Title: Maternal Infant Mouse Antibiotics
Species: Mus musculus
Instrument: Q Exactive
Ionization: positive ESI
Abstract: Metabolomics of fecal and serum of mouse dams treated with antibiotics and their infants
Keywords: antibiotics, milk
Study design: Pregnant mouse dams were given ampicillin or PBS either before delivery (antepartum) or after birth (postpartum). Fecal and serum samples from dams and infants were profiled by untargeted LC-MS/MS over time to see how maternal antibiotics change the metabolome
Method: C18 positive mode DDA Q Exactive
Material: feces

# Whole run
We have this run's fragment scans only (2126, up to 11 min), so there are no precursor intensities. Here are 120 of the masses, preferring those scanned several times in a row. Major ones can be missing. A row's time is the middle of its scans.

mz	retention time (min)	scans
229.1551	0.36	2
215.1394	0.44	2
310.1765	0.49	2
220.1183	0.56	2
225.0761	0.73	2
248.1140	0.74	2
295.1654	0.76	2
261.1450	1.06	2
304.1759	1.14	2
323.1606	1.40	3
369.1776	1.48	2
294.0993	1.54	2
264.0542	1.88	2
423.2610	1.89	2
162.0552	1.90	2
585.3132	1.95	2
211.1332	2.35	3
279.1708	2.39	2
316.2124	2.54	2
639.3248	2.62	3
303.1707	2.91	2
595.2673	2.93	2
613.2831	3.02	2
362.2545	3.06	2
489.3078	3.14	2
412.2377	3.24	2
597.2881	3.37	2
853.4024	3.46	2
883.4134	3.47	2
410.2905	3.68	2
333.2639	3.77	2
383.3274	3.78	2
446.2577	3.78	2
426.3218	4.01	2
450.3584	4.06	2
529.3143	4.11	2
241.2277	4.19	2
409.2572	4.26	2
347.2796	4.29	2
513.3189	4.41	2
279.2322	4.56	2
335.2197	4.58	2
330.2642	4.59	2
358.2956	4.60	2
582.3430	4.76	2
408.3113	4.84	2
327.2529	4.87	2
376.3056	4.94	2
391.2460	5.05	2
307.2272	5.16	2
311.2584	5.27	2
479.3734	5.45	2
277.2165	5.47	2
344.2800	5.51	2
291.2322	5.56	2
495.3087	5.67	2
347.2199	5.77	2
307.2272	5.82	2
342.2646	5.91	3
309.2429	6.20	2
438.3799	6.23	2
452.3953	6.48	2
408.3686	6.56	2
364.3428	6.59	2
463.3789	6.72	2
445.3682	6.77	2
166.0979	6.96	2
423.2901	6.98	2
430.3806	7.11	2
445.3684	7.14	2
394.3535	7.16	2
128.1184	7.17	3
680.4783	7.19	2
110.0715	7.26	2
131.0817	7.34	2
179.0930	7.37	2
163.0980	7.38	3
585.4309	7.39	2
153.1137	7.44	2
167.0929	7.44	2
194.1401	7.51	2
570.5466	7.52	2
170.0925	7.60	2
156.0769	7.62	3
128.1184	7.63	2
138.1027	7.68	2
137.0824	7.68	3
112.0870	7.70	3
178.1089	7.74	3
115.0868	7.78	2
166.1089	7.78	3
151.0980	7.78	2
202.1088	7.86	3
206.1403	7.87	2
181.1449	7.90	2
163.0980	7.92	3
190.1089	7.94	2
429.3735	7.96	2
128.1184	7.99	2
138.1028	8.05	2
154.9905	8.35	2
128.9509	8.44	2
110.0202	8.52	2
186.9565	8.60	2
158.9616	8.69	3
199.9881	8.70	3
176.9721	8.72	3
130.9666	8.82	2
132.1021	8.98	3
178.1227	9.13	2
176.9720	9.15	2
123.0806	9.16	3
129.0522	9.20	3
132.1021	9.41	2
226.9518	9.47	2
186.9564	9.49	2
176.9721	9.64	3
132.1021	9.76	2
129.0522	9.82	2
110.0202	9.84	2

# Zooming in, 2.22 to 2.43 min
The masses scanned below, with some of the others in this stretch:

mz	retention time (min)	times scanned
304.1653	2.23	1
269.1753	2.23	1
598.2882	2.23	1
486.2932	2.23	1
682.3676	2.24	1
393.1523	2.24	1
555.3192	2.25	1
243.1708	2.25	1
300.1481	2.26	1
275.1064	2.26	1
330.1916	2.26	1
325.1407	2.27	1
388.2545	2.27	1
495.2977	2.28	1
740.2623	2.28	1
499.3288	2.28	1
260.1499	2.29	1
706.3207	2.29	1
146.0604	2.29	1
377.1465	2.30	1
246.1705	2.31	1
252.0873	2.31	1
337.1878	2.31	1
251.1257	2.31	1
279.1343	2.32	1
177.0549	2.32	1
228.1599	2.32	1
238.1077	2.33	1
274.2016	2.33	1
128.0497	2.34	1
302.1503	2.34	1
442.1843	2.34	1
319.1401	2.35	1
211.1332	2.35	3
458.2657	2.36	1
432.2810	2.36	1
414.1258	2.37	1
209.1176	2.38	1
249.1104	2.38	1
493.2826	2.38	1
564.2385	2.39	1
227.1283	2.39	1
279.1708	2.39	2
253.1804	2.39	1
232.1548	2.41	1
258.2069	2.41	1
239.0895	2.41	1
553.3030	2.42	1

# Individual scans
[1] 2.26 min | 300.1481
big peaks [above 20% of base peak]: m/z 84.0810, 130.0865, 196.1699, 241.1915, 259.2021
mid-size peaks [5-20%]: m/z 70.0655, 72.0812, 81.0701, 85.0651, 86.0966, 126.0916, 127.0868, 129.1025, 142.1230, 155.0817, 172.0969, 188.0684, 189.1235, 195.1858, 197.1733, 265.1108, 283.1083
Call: Ion formula probably C11H26NO6S+. A better scan would help confirm this.

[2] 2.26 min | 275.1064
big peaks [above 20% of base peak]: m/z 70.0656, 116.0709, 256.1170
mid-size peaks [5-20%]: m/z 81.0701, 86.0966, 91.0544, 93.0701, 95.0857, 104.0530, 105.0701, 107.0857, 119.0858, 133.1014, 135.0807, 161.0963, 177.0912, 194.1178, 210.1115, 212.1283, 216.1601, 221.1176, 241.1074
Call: C11H19N2O4S+; most likely C11H18N2O4S as [M+H]+. No structure assigned. A better scan would help confirm this. (p = 0.92).
Ranked candidates for C11H18N2O4S [M+H]+:
  CSCCC(NC=O)C(=O)N1CCCC1C(=O)O (in silico) (0.21)
  not listed (0.79)
Fragment ions:
  70.0656 C4H8N+
  81.0701 C6H9+
  86.0966 C5H12N+
  91.0544 C7H7+
  93.0701 C7H9+
  95.0857 C7H11+
  104.0530 C4H10NS+
  105.0701 C8H9+
  107.0857 C8H11+
  116.0709 C5H10NO2+
  119.0858 C9H11+
  133.1014 C10H13+
  135.0807 C9H11O+
  177.0912 C11H13O2+
  194.1178 C11H16NO2+ (H3NO2S lost)
  212.1283 C11H18NO3+ (HNOS lost)

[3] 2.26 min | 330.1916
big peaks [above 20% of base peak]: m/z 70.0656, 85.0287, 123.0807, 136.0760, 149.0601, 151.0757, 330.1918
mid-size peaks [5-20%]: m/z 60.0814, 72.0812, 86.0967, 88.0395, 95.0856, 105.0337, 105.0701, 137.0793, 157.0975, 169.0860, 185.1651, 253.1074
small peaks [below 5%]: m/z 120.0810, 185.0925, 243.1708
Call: Ion formula probably C16H28NO6+. The call may need more than this one scan. (p = 0.73).
Fragment ions:
  60.0814 C3H10N+
  70.0656 C4H8N+
  72.0812 C4H10N+
  85.0287 C4H5O2+
  86.0967 C5H12N+
  88.0395 C3H6NO2+
  95.0856 C7H11+
  105.0337 C7H5O+
  105.0701 C8H9+
  123.0807 C8H11O+
  136.0760 C8H10NO+
  149.0601 C9H9O2+
  151.0757 C9H11O2+
  169.0860 C9H13O3+
  253.1074 C13H17O5+
  330.1918 C16H28NO6+ (precursor)

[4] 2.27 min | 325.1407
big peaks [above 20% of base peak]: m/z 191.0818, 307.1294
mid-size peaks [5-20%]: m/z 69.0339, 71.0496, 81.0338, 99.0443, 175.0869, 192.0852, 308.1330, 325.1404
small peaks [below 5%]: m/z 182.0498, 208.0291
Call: Likely Quinoxalinedione + 2Methyl +, Cc1cc2[nH]c(=O)c(=O)n(CC(O)C(O)C(O)CO)c2cc1C (C15H20N2O6, [M+H]+). (p = 0.84). Likely class: Diazanaphthalenes.
Ranked candidates for C15H20N2O6 [M+H]+:
  Quinoxalinedione + 2Methyl +, Cc1cc2[nH]c(=O)c(=O)n(CC(O)C(O)C(O)CO)c2cc1C (0.84)
  not listed (0.16)
Fragment ions:
  69.0339 C4H5O+
  71.0496 C4H7O+
  81.0338 C5H5O+
  99.0443 C5H7O2+
  175.0869 C10H11N2O+
  191.0818 C10H11N2O2+
  307.1294 C15H19N2O5+ (H2O lost)
  325.1404 C15H21N2O6+ (precursor)

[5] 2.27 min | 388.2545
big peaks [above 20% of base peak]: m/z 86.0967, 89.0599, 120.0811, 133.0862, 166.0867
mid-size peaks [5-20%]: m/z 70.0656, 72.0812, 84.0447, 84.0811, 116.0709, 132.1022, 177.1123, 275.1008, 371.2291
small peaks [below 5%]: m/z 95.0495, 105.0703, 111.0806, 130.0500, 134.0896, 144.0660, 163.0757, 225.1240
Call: Composition C16H38NO9+; not identified further. (p = 0.99). Likely class: Organooxygen compounds.
Fragment ions:
  89.0599 C4H9O2+
  111.0806 C7H11O+
  133.0862 C6H13O3+
  163.0757 C10H11O2+
  166.0867 C9H12NO2+
  177.1123 C8H17O4+
  371.2291 C16H35O9+ (NH3 lost)

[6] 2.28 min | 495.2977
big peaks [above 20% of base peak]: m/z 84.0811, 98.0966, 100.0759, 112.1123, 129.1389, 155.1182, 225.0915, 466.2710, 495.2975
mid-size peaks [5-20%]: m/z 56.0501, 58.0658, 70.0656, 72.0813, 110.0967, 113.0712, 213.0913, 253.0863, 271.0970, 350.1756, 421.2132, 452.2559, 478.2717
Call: C28H39N4O4+; most likely C28H38N4O4 as [M+H]+. No structure assigned. (p = 0.96).
Ranked candidates for C28H38N4O4 [M+H]+:
  O=C1CC2NCCCNCCCCN(CCCN1)C(=O)CCc1ccc(O)c(c1)Oc1ccc2cc1 (in silico) (0.17)
  O=C1CC2NCCCNCCCCN(CCCN1)C(=O)C(Cc1ccc(O)cc1)c1cc2ccc1O (in silico) (0.03)
  not listed (0.80)
Fragment ions:
  56.0501 C3H6N+
  58.0658 C3H8N+
  70.0656 C4H8N+
  72.0813 C4H10N+
  84.0811 C5H10N+
  98.0966 C6H12N+
  100.0759 C5H10NO+
  110.0967 C7H12N+
  112.1123 C7H14N+
  113.0712 C5H9N2O+
  129.1389 C7H17N2+
  155.1182 C8H15N2O+
  213.0913 C14H13O2+
  225.0915 C15H13O2+
  253.0863 C16H13O3+
  271.0970 C16H15O4+
  350.1756 C22H24NO3+
  421.2132 C25H29N2O4+ (C3H10N2 lost)
  452.2559 C26H34N3O4+ (C2H5N lost)
  466.2710 C27H36N3O4+ (CH3N lost)
  478.2717 C28H36N3O4+ (NH3 lost)
  495.2975 C28H39N4O4+ (precursor)

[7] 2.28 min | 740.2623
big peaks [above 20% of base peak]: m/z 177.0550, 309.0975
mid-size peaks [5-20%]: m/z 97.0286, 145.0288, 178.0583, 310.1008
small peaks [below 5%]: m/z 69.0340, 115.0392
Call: C30H46NO20+; most likely C30H42O20 as [M+NH4]+. No structure assigned. (p = 1.00).
Ranked candidates for C30H42O20 [M+NH4]+:
  COc1cc(C=CC(=O)OCC2OC(OC3C(O)COC(OC4COC(OC5COC(O)C(O)C5O)C(O)C4O)C3O)C(O)C2O)ccc1O (0.09)
  COc1cc(C=CC(=O)OCC2OC(OC3C(O)COC(OC4COC(O)C(O)C4O)C3O)C(OC3OCC(O)C(O)C3O)C2O)ccc1O (0.07)
  COc1cc(C=CC(=O)OCC2OC(OC3C(OC4OCC(O)C(O)C4O)COC(OC(CO)C(O)C(O)C=O)C3O)C(O)C2O)ccc1O (0.04)
  not listed (0.80)
Fragment ions:
  97.0286 C5H5O2+
  115.0392 C5H7O3+
  145.0288 C9H5O2+
  177.0550 C10H9O3+
  309.0975 C15H17O7+

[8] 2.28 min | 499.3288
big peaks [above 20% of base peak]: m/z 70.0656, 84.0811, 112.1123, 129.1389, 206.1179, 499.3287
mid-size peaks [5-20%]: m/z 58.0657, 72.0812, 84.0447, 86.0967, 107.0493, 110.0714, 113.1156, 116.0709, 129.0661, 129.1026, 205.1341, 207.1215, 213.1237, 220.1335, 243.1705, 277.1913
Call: [M+H]+ of C28H42N4O4; a weak lead is O=C(CCc1ccccc1O)NCCCNCCCCNCCCNC(=O)CCc1ccccc1O or something close to it. (p = 0.51).
Ranked candidates for C28H42N4O4 [M+H]+:
  O=C(CCc1ccccc1O)NCCCNCCCCNCCCNC(=O)CCc1ccccc1O (0.17)
  NCCCNCCCCN(CCCNC(=O)CCc1ccc(O)cc1)C(=O)CCc1ccc(O)cc1 (in silico) (0.07)
  O=C(CCc1ccc(O)cc1)NCCCNCCCCNCCCNC(=O)CCc1ccc(O)cc1 (0.04)
  not listed (0.72)
Fragment ions:
  58.0657 C3H8N+
  70.0656 C4H8N+
  72.0812 C4H10N+
  84.0447 C4H6NO+
  84.0811 C5H10N+
  86.0967 C5H12N+
  107.0493 C7H7O+
  110.0714 C5H8N3+
  112.1123 C7H14N+
  116.0709 C5H10NO2+
  129.0661 C5H9N2O2+
  129.1026 C6H13N2O+
  129.1389 C7H17N2+
  205.1341 C12H17N2O+
  206.1179 C12H16NO2+
  213.1237 C10H17N2O3+
  220.1335 C13H18NO2+
  243.1705 C12H23N2O3+
  277.1913 C16H25N2O2+
  499.3287 C28H43N4O4+ (precursor)

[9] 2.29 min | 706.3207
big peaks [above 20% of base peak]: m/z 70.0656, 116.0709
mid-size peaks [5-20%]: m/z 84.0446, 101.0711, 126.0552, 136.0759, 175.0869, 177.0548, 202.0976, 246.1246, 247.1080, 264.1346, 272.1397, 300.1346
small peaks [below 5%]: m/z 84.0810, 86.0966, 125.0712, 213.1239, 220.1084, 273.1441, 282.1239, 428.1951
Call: C35H44N7O9+; most likely C35H43N7O9 as [M+H]+. No structure assigned. (p = 0.90). Likely class: Polypeptides.
Ranked candidates for C35H43N7O9 [M+H]+:
  NC(=O)CCC(NC(=O)C(Cc1c[nH]c2ccc(O)cc12)NC(=O)C1CCCN1)C(=O)NC(Cc1ccc(O)cc1)C(=O)N1CCCC1C(=O)O (in silico) (0.23)
  not listed (0.77)
Fragment ions:
  70.0656 C4H8N+
  84.0446 C4H6NO+
  84.0810 C5H10N+
  86.0966 C5H12N+
  101.0711 C4H9N2O+
  116.0709 C5H10NO2+
  125.0712 C6H9N2O+
  126.0552 C6H8NO2+
  136.0759 C8H10NO+
  175.0869 C10H11N2O+
  177.0548 C10H9O3+
  202.0976 C11H12N3O+
  213.1239 C10H17N2O3+
  220.1084 C11H14N3O2+
  246.1246 C13H16N3O2+
  247.1080 C13H15N2O3+
  264.1346 C13H18N3O3+
  272.1397 C15H18N3O2+
  282.1239 C16H16N3O2+
  300.1346 C16H18N3O3+

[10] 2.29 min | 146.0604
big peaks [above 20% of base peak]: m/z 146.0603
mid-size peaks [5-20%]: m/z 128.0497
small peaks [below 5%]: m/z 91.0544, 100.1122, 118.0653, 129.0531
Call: Composition C9H8NO+; not identified further. (p = 1.00).
Fragment ions:
  91.0544 C7H7+ (C2HNO lost)
  118.0653 C8H8N+ (CO lost)
  128.0497 C9H6N+ (H2O lost)
  146.0603 C9H8NO+ (precursor)

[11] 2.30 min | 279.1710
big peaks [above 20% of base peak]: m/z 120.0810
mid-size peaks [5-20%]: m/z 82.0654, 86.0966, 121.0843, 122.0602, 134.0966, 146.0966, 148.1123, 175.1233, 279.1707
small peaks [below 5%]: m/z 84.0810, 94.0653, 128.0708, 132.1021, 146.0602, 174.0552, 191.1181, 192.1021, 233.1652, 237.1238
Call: [M+H]+ of C15H22N2O3; a weak lead is Phenylalanylisoleucine, CCC(C)C(NC(=O)C(N)Cc1ccccc1)C(=O)O or something close to it. (p = 0.53).
Fragment ions:
  82.0654 C5H8N+
  86.0966 C5H12N+
  94.0653 C6H8N+
  120.0810 C8H10N+
  122.0602 C7H8NO+
  128.0708 C6H10NO2+
  132.1021 C6H14NO2+
  134.0966 C9H12N+
  146.0602 C9H8NO+
  146.0966 C10H12N+
  148.1123 C10H14N+
  175.1233 C11H15N2+
  233.1652 C14H21N2O+ (CH2O2 lost)
  237.1238 C12H17N2O3+ (C3H6 lost)
  279.1707 C15H23N2O3+ (precursor)

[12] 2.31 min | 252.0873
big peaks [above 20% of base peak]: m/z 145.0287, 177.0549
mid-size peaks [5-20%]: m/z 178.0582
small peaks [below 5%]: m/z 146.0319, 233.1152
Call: Composition C12H14NO5+; not identified further. (p = 0.99).
Fragment ions:
  145.0287 C9H5O2+
  177.0549 C10H9O3+ (C2H5NO2 lost)

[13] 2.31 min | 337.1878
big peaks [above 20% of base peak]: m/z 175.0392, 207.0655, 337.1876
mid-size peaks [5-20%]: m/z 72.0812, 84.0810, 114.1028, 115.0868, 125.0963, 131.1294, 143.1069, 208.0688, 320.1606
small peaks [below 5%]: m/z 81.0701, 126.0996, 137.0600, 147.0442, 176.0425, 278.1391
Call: [M+H]+ of C16H24N4O4; probably Sinapoylagmatine, COc1cc(C=CC(=O)NCCCCN=C(N)N)cc(OC)c1O or a near isomer. (p = 0.87).
Ranked candidates for C16H24N4O4 [M+H]+:
  Sinapoylagmatine, COc1cc(C=CC(=O)NCCCCN=C(N)N)cc(OC)c1O (0.32)
  not listed (0.68)
Fragment ions:
  72.0812 C4H10N+
  81.0701 C6H9+
  84.0810 C5H10N+
  114.1028 C5H12N3+
  115.0868 C5H11N2O+
  125.0963 C8H13O+
  131.1294 C5H15N4+
  137.0600 C8H9O2+
  143.1069 C8H15O2+
  147.0442 C9H7O2+
  175.0392 C10H7O3+
  207.0655 C11H11O4+
  278.1391 C15H20NO4+ (CH5N3 lost)
  320.1606 C16H22N3O4+ (NH3 lost)
  337.1876 C16H25N4O4+ (precursor)

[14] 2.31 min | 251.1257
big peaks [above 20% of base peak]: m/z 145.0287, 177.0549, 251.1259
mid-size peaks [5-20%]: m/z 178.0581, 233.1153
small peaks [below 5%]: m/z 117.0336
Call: C12H20NaO4+; most likely C12H20O4 as [M+Na]+. No structure assigned. Much of the strong signal is not assigned to this ion.

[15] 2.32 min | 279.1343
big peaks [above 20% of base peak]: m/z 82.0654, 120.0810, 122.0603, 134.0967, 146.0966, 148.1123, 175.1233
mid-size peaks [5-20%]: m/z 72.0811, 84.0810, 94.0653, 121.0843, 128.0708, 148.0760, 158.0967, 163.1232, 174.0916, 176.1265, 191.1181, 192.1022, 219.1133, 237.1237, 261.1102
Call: Ion formula probably C14H19N2O4+. (p = 0.52).
Fragment ions:
  72.0811 C4H10N+
  82.0654 C5H8N+
  84.0810 C5H10N+
  94.0653 C6H8N+
  120.0810 C8H10N+
  122.0603 C7H8NO+
  128.0708 C6H10NO2+
  134.0967 C9H12N+
  146.0966 C10H12N+
  148.0760 C9H10NO+
  148.1123 C10H14N+
  158.0967 C11H12N+
  163.1232 C10H15N2+
  174.0916 C11H12NO+
  175.1233 C11H15N2+
  191.1181 C11H15N2O+ (C3H4O3 lost)
  192.1022 C11H14NO2+ (C3H5NO2 lost)
  219.1133 C12H15N2O2+ (C2H4O2 lost)
  237.1237 C12H17N2O3+ (C2H2O lost)

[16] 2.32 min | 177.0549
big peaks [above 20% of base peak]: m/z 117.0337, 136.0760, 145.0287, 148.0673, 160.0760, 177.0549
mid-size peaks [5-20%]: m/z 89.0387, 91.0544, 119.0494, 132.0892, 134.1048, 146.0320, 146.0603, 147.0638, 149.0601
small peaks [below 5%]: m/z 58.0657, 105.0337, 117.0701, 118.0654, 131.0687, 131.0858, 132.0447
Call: C10H9O3+; most likely C10H8O3 as [M+H]+. No structure assigned. (p = 0.94).
Fragment ions:
  89.0387 C7H5+ (C3H4O3 lost)
  91.0544 C7H7+ (C3H2O3 lost)
  117.0337 C8H5O+ (C2H4O2 lost)
  119.0494 C8H7O+ (C2H2O2 lost)
  145.0287 C9H5O2+ (CH4O lost)
  149.0601 C9H9O2+ (CO lost)
  177.0549 C10H9O3+ (precursor)

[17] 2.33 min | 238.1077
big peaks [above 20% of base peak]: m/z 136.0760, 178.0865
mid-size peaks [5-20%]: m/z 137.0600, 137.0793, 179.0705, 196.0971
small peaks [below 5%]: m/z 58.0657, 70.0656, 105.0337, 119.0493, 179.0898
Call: [M+H]+ of C12H15NO4; a weak lead is methyl (2S)-2-acetamido-3-(4-hydroxyphenyl)propanoate, COC(=O)C(Cc1ccc(O)cc1)NC(C)=O or something close to it. (p = 0.51).
Ranked candidates for C12H15NO4 [M+H]+:
  methyl (2S)-2-acetamido-3-(4-hydroxyphenyl)propanoate, COC(=O)C(Cc1ccc(O)cc1)NC(C)=O (0.41)
  3-(4-hydroxyphenyl)-2-(propanoylamino)propanoic acid, CCC(=O)NC(Cc1ccc(O)cc1)C(=O)O (0.04)
  not listed (0.55)
Fragment ions:
  70.0656 C4H8N+
  136.0760 C8H10NO+
  137.0600 C8H9O2+
  178.0865 C10H12NO2+ (C2H4O2 lost)
  179.0705 C10H11O3+ (C2H5NO lost)
  196.0971 C10H14NO3+ (C2H2O lost)

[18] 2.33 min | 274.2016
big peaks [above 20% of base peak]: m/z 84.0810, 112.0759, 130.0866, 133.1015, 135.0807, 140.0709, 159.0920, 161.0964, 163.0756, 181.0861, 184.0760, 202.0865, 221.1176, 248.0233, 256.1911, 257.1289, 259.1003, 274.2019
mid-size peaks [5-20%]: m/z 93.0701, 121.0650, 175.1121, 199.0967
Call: Neutral losses: H2O to 256.1911. Low-mass fragments fit 159.0920 C10H11N2+, 130.0866 C6H12NO2+, 112.0759 C6H10NO+, 84.0810 C5H10N+. Often a marker: 159.0920 (tryptophan immonium), 84.0810 (lysine or pipecolate immonium); isomers are possible. No formula scored well. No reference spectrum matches.

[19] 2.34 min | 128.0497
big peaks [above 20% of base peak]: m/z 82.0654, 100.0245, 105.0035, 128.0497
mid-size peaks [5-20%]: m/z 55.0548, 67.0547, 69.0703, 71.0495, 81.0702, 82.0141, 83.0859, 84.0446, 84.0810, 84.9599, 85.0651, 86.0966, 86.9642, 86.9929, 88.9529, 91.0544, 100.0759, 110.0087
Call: Ion formula probably C9H6N+. This ion alone may not settle the call. Much of the strong signal is not assigned to this ion.

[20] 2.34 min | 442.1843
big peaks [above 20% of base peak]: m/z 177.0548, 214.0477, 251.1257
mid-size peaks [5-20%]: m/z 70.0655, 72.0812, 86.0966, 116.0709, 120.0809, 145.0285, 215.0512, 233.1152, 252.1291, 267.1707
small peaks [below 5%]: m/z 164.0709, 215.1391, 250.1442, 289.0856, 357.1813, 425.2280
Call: Low-mass fragments fit 120.0809 C8H10N+, 116.0709 C5H10NO2+, 86.0966 C5H12N+, 72.0812 C4H10N+, 70.0655 C4H8N+. Often a marker: 70.0655 (proline immonium); isomers are possible. No formula scored well. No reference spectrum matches.

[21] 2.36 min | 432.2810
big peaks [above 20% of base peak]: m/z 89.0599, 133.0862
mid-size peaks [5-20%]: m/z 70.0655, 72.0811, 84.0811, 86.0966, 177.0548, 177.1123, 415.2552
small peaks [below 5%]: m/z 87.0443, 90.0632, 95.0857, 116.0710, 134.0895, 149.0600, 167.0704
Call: Likely Nonaethylene glycol, OCCOCCOCCOCCOCCOCCOCCOCCOCCO (C18H38O10, [M+NH4]+). (p = 0.81). Likely class: Organooxygen compounds.
Ranked candidates for C18H38O10 [M+NH4]+:
  Nonaethylene glycol, OCCOCCOCCOCCOCCOCCOCCOCCOCCO (0.81)
  not listed (0.19)
Fragment ions:
  87.0443 C4H7O2+
  89.0599 C4H9O2+
  133.0862 C6H13O3+
  177.0548 C10H9O3+
  177.1123 C8H17O4+
  415.2552 C18H39O10+ (NH3 lost)

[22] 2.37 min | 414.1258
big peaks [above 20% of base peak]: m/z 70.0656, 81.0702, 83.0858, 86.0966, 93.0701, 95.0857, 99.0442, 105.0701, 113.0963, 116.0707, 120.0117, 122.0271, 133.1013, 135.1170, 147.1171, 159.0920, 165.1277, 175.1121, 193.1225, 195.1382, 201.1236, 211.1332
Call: Candidate ion formulas, none certain: C15H20N5O9+ 0.70. The first would be C15H19N5O9 as [M+H]+. If C15H20N5O9+: peaks explained: 211.1332 C12H19O3+, 201.1236 C9H17N2O3+, 195.1382 C12H19O2+, 193.1225 C12H17O2+, 175.1121 C12H15O+, 165.1277 C11H17O+, 159.0920 C10H11N2+, 147.1171 C11H15+, 135.1170 C10H15+, 133.1013 C10H13+, 116.0707 C5H10NO2+, 113.0963 C7H13O+, 105.0701 C8H9+, 99.0442 C5H7O2+, 95.0857 C7H11+, 93.0701 C7H9+, 86.0966 C5H12N+, 83.0858 C6H11+, 81.0702 C6H9+, 70.0656 C4H8N+. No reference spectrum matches.

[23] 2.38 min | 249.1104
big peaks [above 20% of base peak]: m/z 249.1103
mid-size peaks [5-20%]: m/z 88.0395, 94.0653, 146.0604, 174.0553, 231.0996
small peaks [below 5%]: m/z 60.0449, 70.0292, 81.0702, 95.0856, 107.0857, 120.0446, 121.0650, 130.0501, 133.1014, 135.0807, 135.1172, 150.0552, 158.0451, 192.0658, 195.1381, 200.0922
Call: Ion formula probably C12H18NaO4+. This ion alone may not settle the call.

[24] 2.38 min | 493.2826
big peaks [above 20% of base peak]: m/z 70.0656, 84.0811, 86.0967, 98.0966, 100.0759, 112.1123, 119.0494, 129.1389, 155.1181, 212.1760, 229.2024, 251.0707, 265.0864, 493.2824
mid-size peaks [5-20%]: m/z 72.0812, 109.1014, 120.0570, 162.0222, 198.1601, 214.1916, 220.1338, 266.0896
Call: [M+H]+ of C28H36N4O4; a weak lead is O=C1C2c3cc(ccc3OC2c2ccc(O)cc2)C2CC(O)=NCCCN1CCCCNCCCN2 or something close to it. (p = 0.51). Likely class: 2-arylbenzofuran flavonoids.
Ranked candidates for C28H36N4O4 [M+H]+:
  O=C1C2c3cc(ccc3OC2c2ccc(O)cc2)C2CC(O)=NCCCN1CCCCNCCCN2 (0.37)
  O=C1CC2NCCCCNCCCN(CCCN1)C(=O)C1c3cc2ccc3OC1c1ccc(O)cc1 (0.08)
  O=C1CC2NCCCNCCCCN(CCCN1)C(=O)C=Cc1ccc(O)c(c1)Oc1ccc2cc1 (0.08)
  O=C1CC2NCCCNCCCCN(CCCN1)C(=O)C1c3c(cccc32)OC1c1ccc(O)cc1 (0.06)
  not listed (0.41)
Fragment ions:
  70.0656 C4H8N+
  72.0812 C4H10N+
  84.0811 C5H10N+
  86.0967 C5H12N+
  98.0966 C6H12N+
  100.0759 C5H10NO+
  109.1014 C8H13+
  112.1123 C7H14N+
  119.0494 C8H7O+
  120.0570 C8H8O+•
  129.1389 C7H17N2+
  155.1181 C8H15N2O+
  198.1601 C10H20N3O+
  212.1760 C11H22N3O+
  214.1916 C11H24N3O+
  220.1338 C13H18NO2+
  229.2024 C11H25N4O+
  251.0707 C16H11O3+
  265.0864 C17H13O3+
  493.2824 C28H37N4O4+ (precursor)

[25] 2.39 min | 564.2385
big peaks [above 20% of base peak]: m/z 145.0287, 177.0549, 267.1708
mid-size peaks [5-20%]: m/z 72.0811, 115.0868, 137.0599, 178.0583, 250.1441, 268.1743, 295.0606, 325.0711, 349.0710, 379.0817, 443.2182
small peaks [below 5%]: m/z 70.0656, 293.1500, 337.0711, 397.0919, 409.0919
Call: Low-mass fragments fit 137.0599 C8H9O2+, 115.0868 C5H11N2O+, 72.0811 C4H10N+. Candidate ion formulas, none certain: C27H38N3O8S+ 0.09. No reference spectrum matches.

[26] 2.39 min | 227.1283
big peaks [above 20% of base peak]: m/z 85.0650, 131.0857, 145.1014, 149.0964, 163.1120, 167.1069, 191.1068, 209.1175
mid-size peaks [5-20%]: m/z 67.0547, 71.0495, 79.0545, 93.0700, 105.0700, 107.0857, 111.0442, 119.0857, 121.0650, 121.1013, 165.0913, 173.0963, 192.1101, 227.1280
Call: [M+H]+ of C12H18O4. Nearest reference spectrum 12-hydroxyjasmonic acid, O=C(O)CC1CCC(=O)C1CC=CCCO; the fit is partial, so an isomer is as likely.
Fragment ions:
  67.0547 C5H7+
  71.0495 C4H7O+
  79.0545 C6H7+
  85.0650 C5H9O+
  93.0700 C7H9+
  105.0700 C8H9+
  111.0442 C6H7O2+
  119.0857 C9H11+
  131.0857 C10H11+
  145.1014 C11H13+
  149.0964 C10H13O+ (C2H6O3 lost)
  163.1120 C11H15O+ (CH2O2 + H2O lost)
  165.0913 C10H13O2+ (C2H6O2 lost)
  167.1069 C10H15O2+ (C2H4O2 lost)
  173.0963 C12H13O+ (3 H2O lost)
  191.1068 C12H15O2+ (2 H2O lost)
  209.1175 C12H17O3+ (H2O lost)
  227.1280 C12H19O4+ (precursor)

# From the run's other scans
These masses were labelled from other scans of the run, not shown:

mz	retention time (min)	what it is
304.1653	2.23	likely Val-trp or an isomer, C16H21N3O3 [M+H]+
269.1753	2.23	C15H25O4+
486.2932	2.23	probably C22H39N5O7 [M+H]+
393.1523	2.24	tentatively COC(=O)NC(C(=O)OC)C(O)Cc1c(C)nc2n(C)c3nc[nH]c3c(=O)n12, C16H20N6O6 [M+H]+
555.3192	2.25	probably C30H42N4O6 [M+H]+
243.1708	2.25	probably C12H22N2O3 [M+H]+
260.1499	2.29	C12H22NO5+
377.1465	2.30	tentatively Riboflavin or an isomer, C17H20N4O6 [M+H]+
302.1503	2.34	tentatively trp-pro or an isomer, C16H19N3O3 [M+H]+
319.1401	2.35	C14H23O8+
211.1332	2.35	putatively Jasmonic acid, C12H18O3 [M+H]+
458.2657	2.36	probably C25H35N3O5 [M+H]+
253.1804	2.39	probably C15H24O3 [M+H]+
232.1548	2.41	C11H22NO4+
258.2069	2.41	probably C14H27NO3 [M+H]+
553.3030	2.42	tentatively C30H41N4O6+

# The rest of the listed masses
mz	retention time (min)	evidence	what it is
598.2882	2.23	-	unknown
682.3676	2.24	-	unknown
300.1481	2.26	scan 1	tentatively C11H26NO6S+
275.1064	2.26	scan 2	probably C11H18N2O4S [M+H]+
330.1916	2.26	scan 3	tentatively C16H28NO6+
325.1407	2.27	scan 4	likely Quinoxalinedione + 2Methyl +, C15H20N2O6 [M+H]+
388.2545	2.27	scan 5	C16H38NO9+
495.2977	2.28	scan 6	probably C28H38N4O4 [M+H]+
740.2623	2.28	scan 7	probably C30H42O20 [M+NH4]+
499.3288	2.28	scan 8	tentatively O=C(CCc1ccccc1O)NCCCNCCCCNCCCNC(=O)CCc1ccccc1O or an isomer, C28H42N4O4 [M+H]+
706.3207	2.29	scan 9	probably C35H43N7O9 [M+H]+
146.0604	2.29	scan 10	C9H8NO+
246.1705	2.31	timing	probably [M+NH4]+ of the molecule that gives 251.1257 (C12H20O4)
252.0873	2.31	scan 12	C12H14NO5+
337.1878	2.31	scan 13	likely Sinapoylagmatine or an isomer, C16H24N4O4 [M+H]+
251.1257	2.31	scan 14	probably C12H20O4 [M+Na]+ (the spectrum may be mixed)
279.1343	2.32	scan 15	tentatively C14H19N2O4+
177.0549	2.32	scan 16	probably C10H8O3 [M+H]+
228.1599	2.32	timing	probably [M+NH4]+ of the molecule that gives 211.1332 (putatively Jasmonic acid)
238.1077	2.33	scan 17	tentatively methyl (2S)-2-acetamido-3-(4-hydroxyphenyl)propanoate or an isomer, C12H15NO4 [M+H]+
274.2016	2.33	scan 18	unknown
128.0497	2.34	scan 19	tentatively C9H6N+ (the spectrum may be mixed)
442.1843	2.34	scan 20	unknown
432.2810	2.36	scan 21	likely Nonaethylene glycol, C18H38O10 [M+NH4]+, usually a lab contaminant
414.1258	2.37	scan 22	unknown
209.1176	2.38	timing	probably [M+H-H2O]+ of the molecule that gives 227.1283 (tentatively 12-hydroxyjasmonic acid or an isomer)
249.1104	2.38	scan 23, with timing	probably [M+Na]+ of the molecule that gives 227.1283 (tentatively 12-hydroxyjasmonic acid or an isomer)
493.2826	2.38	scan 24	tentatively O=C1C2c3cc(ccc3OC2c2ccc(O)cc2)C2CC(O)=NCCCN1CCCCNCCCN2 or an isomer, C28H36N4O4 [M+H]+
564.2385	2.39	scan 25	unknown
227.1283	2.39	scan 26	tentatively 12-hydroxyjasmonic acid or an isomer, C12H18O4 [M+H]+
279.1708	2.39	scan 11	tentatively Phenylalanylisoleucine or an isomer, C15H22N2O3 [M+H]+
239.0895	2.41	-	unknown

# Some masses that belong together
- At 2.31 min, 2 masses probably come from one molecule, C12H20O4: 251.1257 [M+Na]+ and 246.1705 [M+NH4]+.
- At 2.35 min, 2 masses probably come from one molecule, putatively Jasmonic acid (C12H18O3): 211.1332 [M+H]+ and 228.1599 [M+NH4]+.
- At 2.39 min, 3 masses probably come from one molecule, tentatively 12-hydroxyjasmonic acid or an isomer (C12H18O4): 227.1283 [M+H]+, 249.1104 [M+Na]+ and 209.1176 [M+H-H2O]+.